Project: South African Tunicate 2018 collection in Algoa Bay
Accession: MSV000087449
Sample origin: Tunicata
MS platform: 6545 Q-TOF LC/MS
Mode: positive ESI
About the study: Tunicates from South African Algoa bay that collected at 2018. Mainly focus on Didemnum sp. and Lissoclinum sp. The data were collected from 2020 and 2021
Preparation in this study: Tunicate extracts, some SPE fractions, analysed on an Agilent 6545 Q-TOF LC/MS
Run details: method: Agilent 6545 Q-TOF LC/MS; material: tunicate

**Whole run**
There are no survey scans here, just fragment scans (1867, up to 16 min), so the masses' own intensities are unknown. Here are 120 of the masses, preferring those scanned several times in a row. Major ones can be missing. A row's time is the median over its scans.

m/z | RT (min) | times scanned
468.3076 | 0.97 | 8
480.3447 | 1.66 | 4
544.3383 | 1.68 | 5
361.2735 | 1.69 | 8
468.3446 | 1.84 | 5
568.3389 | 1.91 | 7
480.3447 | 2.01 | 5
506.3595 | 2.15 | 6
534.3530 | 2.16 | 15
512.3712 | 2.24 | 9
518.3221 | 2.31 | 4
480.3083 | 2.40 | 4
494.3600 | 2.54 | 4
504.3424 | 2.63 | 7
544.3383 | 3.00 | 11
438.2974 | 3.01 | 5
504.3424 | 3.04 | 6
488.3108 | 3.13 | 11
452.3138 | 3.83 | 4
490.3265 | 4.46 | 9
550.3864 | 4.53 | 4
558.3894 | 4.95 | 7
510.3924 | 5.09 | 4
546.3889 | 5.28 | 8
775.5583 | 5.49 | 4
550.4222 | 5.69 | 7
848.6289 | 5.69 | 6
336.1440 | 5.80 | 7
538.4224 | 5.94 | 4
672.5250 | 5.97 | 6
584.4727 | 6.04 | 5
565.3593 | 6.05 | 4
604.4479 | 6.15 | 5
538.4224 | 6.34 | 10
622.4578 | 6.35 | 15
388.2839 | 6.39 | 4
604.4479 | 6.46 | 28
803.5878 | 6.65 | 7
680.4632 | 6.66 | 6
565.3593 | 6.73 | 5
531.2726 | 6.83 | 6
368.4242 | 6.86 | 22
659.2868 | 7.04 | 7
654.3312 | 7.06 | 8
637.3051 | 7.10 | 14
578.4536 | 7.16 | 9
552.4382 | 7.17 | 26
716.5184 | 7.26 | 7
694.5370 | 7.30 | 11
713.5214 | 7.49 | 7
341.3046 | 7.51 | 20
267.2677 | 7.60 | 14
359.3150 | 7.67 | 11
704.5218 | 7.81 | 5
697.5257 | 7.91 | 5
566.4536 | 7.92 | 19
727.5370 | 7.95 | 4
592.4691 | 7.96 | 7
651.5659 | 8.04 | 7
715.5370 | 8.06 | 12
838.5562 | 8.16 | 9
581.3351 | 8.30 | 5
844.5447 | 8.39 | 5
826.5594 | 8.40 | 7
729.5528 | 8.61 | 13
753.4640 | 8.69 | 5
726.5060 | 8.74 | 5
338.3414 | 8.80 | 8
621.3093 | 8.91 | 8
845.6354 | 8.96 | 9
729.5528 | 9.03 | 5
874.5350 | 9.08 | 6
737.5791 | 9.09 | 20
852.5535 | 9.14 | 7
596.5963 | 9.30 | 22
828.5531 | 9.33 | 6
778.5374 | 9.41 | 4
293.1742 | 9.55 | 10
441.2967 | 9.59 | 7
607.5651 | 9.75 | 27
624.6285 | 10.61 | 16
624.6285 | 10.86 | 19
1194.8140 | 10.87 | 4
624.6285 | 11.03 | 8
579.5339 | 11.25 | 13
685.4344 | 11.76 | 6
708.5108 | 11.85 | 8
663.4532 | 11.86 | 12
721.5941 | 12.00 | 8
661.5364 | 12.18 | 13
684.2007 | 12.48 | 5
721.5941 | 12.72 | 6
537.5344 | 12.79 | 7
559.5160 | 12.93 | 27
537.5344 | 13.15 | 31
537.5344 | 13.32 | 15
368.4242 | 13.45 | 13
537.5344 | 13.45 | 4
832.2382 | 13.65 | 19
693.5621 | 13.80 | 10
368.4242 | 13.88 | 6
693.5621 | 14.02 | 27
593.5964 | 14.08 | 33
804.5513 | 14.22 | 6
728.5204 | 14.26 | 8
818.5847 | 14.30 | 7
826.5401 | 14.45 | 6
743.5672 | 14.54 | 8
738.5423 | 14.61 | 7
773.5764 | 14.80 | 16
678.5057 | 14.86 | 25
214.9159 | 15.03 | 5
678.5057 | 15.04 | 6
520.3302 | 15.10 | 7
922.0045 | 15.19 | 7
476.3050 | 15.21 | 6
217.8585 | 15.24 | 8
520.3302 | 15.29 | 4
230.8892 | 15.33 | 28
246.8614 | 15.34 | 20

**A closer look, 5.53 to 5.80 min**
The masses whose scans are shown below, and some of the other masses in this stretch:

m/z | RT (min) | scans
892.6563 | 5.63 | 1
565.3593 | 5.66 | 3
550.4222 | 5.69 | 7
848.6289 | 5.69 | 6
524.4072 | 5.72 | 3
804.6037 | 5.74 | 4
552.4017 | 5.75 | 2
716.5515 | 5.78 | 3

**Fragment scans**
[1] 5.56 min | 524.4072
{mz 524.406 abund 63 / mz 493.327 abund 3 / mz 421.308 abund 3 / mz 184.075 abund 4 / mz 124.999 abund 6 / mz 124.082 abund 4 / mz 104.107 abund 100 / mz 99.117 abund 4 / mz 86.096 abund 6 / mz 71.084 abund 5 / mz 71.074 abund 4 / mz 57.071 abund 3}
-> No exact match. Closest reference: LPC O-18:0 ([M+H]+ 510.3918), shifted by +14.0157 (+CH2). 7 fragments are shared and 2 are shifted. So [M+H]+ of C27H58NO6P. Suggests one more CH2 (methylated form or homolog). Treat the relationship as a lead only.
Assigned peaks: 57.071 C4H9+; 86.096 C5H12N+; 99.117 C7H15+; 104.107 C5H14NO+; 124.999 C2H6O4P+; 524.406 C27H59NO6P+ (precursor)

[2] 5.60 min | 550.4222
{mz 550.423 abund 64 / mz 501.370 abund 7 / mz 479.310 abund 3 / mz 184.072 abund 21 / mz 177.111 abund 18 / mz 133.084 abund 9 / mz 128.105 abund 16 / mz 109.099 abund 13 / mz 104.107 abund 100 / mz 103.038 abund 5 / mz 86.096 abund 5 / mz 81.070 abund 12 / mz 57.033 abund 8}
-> Probably LPC O-21:1, C29H60NO6P, as [M+H]+.
Assigned peaks: 57.033 C3H5O+; 81.070 C6H9+; 86.096 C5H12N+; 103.038 C4H7O3+; 104.107 C5H14NO+; 501.370 C28H54O5P+; 550.423 C29H61NO6P+ (precursor)

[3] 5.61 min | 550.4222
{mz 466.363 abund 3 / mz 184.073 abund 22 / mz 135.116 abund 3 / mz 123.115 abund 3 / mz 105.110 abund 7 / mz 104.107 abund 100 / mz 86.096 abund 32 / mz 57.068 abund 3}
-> Probably LPC O-21:1, C29H60NO6P, as [M+H]+.
Assigned peaks: 86.096 C5H12N+; 104.107 C5H14NO+

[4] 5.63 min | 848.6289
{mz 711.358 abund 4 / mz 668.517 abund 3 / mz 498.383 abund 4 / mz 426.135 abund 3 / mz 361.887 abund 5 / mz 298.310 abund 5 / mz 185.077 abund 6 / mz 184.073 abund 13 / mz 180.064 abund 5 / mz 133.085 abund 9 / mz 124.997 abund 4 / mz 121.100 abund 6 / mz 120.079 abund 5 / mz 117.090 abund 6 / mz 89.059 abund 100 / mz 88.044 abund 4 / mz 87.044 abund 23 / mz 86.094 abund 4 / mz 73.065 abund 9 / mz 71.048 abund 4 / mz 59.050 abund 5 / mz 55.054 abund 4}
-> Ion C42H90NO15+, likely [M+NH4]+ of C42H86O15; structure open. A better scan would help confirm this.
Chance of each structure for C42H86O15 [M+NH4]+: CCCCCCCCCCCCCCOCCOCCOCCOCCOCCOCCOCCOCCOCCOCCOCCOCCOCCOCCO 0.24; other 0.76
Assigned peaks: 55.054 C4H7+; 59.050 C3H7O+; 71.048 C4H7O+; 73.065 C4H9O+; 87.044 C4H7O2+; 89.059 C4H9O2+; 117.090 C6H13O2+; 133.085 C6H13O3+; 298.310 C19H40NO+

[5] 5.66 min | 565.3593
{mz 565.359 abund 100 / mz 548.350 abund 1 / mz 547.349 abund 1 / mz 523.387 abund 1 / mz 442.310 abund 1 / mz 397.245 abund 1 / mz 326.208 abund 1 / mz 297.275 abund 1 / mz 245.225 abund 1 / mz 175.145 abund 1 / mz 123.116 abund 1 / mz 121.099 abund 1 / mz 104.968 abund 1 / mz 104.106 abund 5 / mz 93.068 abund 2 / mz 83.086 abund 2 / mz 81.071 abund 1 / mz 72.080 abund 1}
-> Losses from the precursor: H2O to 547.349. Small ions: 123.116 C9H15+, 104.106 C5H14NO+, 83.086 C6H11+, 81.071 C6H9+, 72.080 C4H10N+. Possible markers: 104.106 (choline). Formula candidates: C32H50N2NaO5+, score 0.10.

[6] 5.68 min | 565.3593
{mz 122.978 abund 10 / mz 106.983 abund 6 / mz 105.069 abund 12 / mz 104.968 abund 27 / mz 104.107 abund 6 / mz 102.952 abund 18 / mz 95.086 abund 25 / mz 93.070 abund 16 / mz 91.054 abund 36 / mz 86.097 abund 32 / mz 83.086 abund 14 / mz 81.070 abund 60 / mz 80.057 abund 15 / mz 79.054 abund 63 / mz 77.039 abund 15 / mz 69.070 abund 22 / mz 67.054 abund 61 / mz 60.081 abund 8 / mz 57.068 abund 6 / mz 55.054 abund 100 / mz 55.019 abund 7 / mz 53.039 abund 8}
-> Small ions: 105.069 C8H9+, 104.107 C5H14NO+, 95.086 C7H11+, 93.070 C7H9+, 91.054 C7H7+, 86.097 C5H12N+, 83.086 C6H11+, 81.070 C6H9+, 79.054 C6H7+, 77.039 C6H5+, 69.070 C5H9+, 67.054 C5H7+, 60.081 C3H10N+, 55.054 C4H7+, 55.019 C3H3O+, 53.039 C4H5+. Possible markers: 91.054 (benzyl or tropylium).

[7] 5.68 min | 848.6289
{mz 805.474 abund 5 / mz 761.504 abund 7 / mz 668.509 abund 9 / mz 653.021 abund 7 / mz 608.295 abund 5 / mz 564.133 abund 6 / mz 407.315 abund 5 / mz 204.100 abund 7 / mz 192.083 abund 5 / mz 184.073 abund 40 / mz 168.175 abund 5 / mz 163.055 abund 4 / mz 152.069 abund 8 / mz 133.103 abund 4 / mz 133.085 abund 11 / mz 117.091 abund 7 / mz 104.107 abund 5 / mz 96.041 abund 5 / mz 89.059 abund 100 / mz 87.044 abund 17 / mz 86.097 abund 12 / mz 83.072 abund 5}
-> Small ions: 168.175 C11H22N+, 89.059 C4H9O2+, 87.044 C4H7O2+. Possible markers: 89.059 (polyethylene glycol unit).

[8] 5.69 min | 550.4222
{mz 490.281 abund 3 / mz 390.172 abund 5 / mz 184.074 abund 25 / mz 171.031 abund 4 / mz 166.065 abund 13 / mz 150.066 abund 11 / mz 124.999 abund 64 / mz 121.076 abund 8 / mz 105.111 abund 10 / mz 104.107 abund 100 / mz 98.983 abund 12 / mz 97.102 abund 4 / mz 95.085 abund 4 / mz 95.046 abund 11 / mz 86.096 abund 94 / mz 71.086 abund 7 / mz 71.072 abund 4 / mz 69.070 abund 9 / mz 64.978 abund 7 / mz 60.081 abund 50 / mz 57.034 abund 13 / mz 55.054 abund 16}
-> Probably LPC O-21:1, C29H60NO6P, as [M+H]+.
Assigned peaks: 55.054 C4H7+; 60.081 C3H10N+; 69.070 C5H9+; 71.086 C5H11+; 86.096 C5H12N+; 95.085 C7H11+; 97.102 C7H13+; 98.983 H4O4P+; 104.107 C5H14NO+; 124.999 C2H6O4P+

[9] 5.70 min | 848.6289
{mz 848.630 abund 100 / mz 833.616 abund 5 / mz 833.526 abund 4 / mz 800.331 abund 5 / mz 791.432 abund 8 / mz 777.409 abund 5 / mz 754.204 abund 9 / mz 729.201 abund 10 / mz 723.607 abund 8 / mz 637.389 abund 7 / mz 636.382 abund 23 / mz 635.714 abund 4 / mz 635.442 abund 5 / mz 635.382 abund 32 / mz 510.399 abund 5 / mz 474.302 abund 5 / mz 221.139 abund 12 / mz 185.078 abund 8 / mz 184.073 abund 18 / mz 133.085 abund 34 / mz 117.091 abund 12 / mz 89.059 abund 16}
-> Small ions: 117.091 C6H13O2+, 89.059 C4H9O2+. Possible markers: 89.059 (polyethylene glycol unit).

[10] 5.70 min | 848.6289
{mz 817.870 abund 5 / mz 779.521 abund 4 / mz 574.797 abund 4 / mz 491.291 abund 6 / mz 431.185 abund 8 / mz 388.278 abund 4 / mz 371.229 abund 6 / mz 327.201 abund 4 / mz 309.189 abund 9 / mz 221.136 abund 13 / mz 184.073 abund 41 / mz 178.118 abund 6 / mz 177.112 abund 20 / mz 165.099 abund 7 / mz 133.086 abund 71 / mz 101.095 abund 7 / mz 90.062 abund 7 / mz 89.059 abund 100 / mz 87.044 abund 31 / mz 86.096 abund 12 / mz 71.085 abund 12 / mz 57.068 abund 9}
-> Small ions: 133.086 C6H13O3+, 89.059 C4H9O2+, 87.044 C4H7O2+, 86.096 C5H12N+, 71.085 C5H11+. Possible markers: 133.086 (polyethylene glycol unit), 89.059 (polyethylene glycol unit).

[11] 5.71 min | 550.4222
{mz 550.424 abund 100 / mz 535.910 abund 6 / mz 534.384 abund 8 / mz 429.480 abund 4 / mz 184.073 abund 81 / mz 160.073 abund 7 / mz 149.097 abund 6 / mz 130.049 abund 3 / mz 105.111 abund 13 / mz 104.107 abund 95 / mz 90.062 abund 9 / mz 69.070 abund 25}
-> A weak lead: LPC O-21:1, C29H60NO6P, [M+H]+.
Assigned peaks: 69.070 C5H9+; 104.107 C5H14NO+; 550.424 C29H61NO6P+ (precursor)

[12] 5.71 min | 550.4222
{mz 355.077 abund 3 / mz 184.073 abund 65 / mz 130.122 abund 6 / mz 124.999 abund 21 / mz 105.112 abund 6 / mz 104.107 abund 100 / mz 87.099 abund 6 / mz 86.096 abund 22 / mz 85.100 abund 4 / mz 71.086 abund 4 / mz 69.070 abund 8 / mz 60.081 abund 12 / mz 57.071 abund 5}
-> Probably LPC O-21:1, C29H60NO6P, as [M+H]+.
Assigned peaks: 57.071 C4H9+; 60.081 C3H10N+; 69.070 C5H9+; 71.086 C5H11+; 85.100 C6H13+; 86.096 C5H12N+; 104.107 C5H14NO+; 124.999 C2H6O4P+; 130.122 C7H16NO+

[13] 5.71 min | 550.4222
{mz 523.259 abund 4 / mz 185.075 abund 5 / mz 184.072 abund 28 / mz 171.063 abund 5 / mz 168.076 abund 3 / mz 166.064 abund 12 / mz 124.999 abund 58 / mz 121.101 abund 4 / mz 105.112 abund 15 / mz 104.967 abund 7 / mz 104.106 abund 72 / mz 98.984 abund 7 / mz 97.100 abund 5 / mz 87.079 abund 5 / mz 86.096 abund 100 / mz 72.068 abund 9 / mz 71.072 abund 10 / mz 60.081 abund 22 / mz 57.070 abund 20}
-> Probably LPC O-21:1, C29H60NO6P, as [M+H]+.
Assigned peaks: 57.070 C4H9+; 60.081 C3H10N+; 86.096 C5H12N+; 98.984 H4O4P+; 104.106 C5H14NO+; 124.999 C2H6O4P+

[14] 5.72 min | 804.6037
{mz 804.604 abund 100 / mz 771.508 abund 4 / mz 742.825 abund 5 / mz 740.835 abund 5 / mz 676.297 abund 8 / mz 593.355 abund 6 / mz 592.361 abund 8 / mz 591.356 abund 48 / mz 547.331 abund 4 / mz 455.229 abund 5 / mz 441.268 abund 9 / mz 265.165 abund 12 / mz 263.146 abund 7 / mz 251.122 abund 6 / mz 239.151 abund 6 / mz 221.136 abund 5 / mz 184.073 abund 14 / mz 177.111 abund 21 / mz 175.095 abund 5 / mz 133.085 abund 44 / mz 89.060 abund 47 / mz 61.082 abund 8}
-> Ion formula probably C40H86NO14+. A better scan would help confirm this.
Chance of each structure for C40H82O14 [M+NH4]+: CCCCCCCCCCCCCCOCCOCCOCCOCCOCCOCCOCCOCCOCCOCCOCCOCCOCCO 0.35; other 0.65
Assigned peaks: 89.060 C4H9O2+; 133.085 C6H13O3+; 239.151 C13H21NO3+•; 265.165 C12H25O6+; 441.268 C20H41O10+; 547.331 C24H51O13+; 591.356 C26H55O14+; 804.604 C40H86NO14+ (precursor)

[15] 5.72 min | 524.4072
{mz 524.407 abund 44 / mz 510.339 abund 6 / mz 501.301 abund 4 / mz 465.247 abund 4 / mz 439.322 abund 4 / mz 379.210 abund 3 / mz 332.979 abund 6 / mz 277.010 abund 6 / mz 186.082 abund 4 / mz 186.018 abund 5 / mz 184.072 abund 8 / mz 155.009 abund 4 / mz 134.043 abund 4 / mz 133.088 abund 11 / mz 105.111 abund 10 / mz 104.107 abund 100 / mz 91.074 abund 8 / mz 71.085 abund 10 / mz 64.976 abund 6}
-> Probably LPC O-19:0, C27H58NO6P, as [M+H]+.
Assigned peaks: 71.085 C5H11+; 91.074 C4H11O2+; 104.107 C5H14NO+; 524.407 C27H59NO6P+ (precursor)

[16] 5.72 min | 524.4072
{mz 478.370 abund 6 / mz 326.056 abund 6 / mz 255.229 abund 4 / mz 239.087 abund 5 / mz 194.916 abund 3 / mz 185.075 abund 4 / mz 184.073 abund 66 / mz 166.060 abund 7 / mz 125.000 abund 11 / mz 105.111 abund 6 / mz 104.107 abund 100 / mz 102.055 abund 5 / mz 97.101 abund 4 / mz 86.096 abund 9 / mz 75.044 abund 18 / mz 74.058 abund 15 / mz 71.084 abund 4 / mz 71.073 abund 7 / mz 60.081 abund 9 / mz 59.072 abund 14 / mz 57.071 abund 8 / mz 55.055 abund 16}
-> Ion C27H59NO6P+, likely [M+H]+ of C27H58NO6P; structure open. Likely class: Glycerophospholipids.
Assigned peaks: 57.071 C4H9+; 60.081 C3H10N+; 75.044 C3H7O2+; 86.096 C5H12N+; 102.055 C4H8NO2+; 104.107 C5H14NO+; 125.000 C2H6O4P+

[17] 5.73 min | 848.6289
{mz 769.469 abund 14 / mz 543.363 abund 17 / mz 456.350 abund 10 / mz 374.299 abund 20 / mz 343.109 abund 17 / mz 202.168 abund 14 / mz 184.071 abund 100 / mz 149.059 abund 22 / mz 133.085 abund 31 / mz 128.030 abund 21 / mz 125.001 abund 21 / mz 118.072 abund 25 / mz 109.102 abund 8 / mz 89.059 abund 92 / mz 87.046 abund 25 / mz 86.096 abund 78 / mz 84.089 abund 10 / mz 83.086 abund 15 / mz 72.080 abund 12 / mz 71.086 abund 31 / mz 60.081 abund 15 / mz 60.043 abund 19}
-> Small ions: 89.059 C4H9O2+, 86.096 C5H12N+, 83.086 C6H11+, 72.080 C4H10N+, 71.086 C5H11+, 60.081 C3H10N+, 60.043 C2H6NO+. Possible markers: 89.059 (polyethylene glycol unit).

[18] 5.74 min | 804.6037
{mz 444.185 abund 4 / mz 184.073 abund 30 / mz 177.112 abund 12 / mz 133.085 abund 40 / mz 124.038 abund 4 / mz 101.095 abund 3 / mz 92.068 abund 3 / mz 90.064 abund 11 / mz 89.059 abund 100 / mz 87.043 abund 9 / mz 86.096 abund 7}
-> Small ions: 89.059 C4H9O2+, 86.096 C5H12N+. Possible markers: 89.059 (polyethylene glycol unit).

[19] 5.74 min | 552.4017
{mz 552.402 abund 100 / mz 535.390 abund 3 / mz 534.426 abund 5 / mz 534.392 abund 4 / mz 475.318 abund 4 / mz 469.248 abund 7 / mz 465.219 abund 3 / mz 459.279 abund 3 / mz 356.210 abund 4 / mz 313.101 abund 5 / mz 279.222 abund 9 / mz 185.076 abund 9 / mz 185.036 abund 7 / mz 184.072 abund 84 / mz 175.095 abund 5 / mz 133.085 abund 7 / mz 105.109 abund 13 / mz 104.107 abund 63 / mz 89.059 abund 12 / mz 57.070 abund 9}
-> lysophosphatidylcholine; LPC 20:0; C28H58NO7P; [M+H]+.
Assigned peaks: 57.070 C4H9+; 104.107 C5H14NO+; 185.036 C8H10O3P+; 475.318 C25H48O6P+; 534.392 C28H57NO6P+ loss of H2O; 552.402 C28H59NO7P+ (precursor)

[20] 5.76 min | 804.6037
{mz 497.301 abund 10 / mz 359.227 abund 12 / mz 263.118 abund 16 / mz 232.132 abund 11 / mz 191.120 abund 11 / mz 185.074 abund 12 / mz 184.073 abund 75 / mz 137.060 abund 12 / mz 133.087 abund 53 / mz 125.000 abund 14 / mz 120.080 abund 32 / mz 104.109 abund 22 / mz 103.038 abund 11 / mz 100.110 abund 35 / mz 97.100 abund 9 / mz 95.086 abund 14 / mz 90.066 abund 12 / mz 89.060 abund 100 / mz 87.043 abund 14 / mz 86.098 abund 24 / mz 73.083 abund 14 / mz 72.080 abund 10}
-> Small ions: 137.060 C8H9O2+, 120.080 C8H10N+, 103.038 C4H7O3+, 97.100 C7H13+, 95.086 C7H11+, 89.060 C4H9O2+, 87.043 C4H7O2+, 72.080 C4H10N+. Possible markers: 120.080 (phenylalanine immonium), 89.060 (polyethylene glycol unit).

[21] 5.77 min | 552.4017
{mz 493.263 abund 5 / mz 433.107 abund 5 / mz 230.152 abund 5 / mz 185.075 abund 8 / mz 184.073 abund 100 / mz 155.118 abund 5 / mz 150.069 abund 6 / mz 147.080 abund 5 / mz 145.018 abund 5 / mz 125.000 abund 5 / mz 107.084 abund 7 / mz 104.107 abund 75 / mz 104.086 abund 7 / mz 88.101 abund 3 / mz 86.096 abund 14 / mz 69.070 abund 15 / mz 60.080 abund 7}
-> lysophosphatidylcholine; LPC 20:0; C28H58NO7P; [M+H]+.
Assigned peaks: 60.080 C3H10N+; 69.070 C5H9+; 86.096 C5H12N+; 104.107 C5H14NO+; 125.000 C2H6O4P+; 147.080 C10H11O+; 230.152 C15H20NO+

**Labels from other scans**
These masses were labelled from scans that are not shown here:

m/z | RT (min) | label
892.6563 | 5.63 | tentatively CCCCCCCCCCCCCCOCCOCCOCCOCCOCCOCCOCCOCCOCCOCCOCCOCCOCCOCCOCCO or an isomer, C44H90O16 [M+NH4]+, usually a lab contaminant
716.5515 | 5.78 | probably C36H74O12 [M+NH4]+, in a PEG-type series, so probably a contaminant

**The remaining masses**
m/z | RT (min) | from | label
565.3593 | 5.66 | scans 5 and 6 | no label
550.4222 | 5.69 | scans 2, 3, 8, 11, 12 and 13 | likely LPC O-21:1, C29H60NO6P [M+H]+
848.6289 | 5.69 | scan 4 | probably C42H86O15 [M+NH4]+, in a PEG-type series, so probably a contaminant
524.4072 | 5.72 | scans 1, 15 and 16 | likely LPC O-19:0, C27H58NO6P [M+H]+
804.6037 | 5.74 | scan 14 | tentatively C40H86NO14+, in a PEG-type series, so probably a contaminant
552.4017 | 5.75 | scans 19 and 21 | LPC 20:0, C28H58NO7P [M+H]+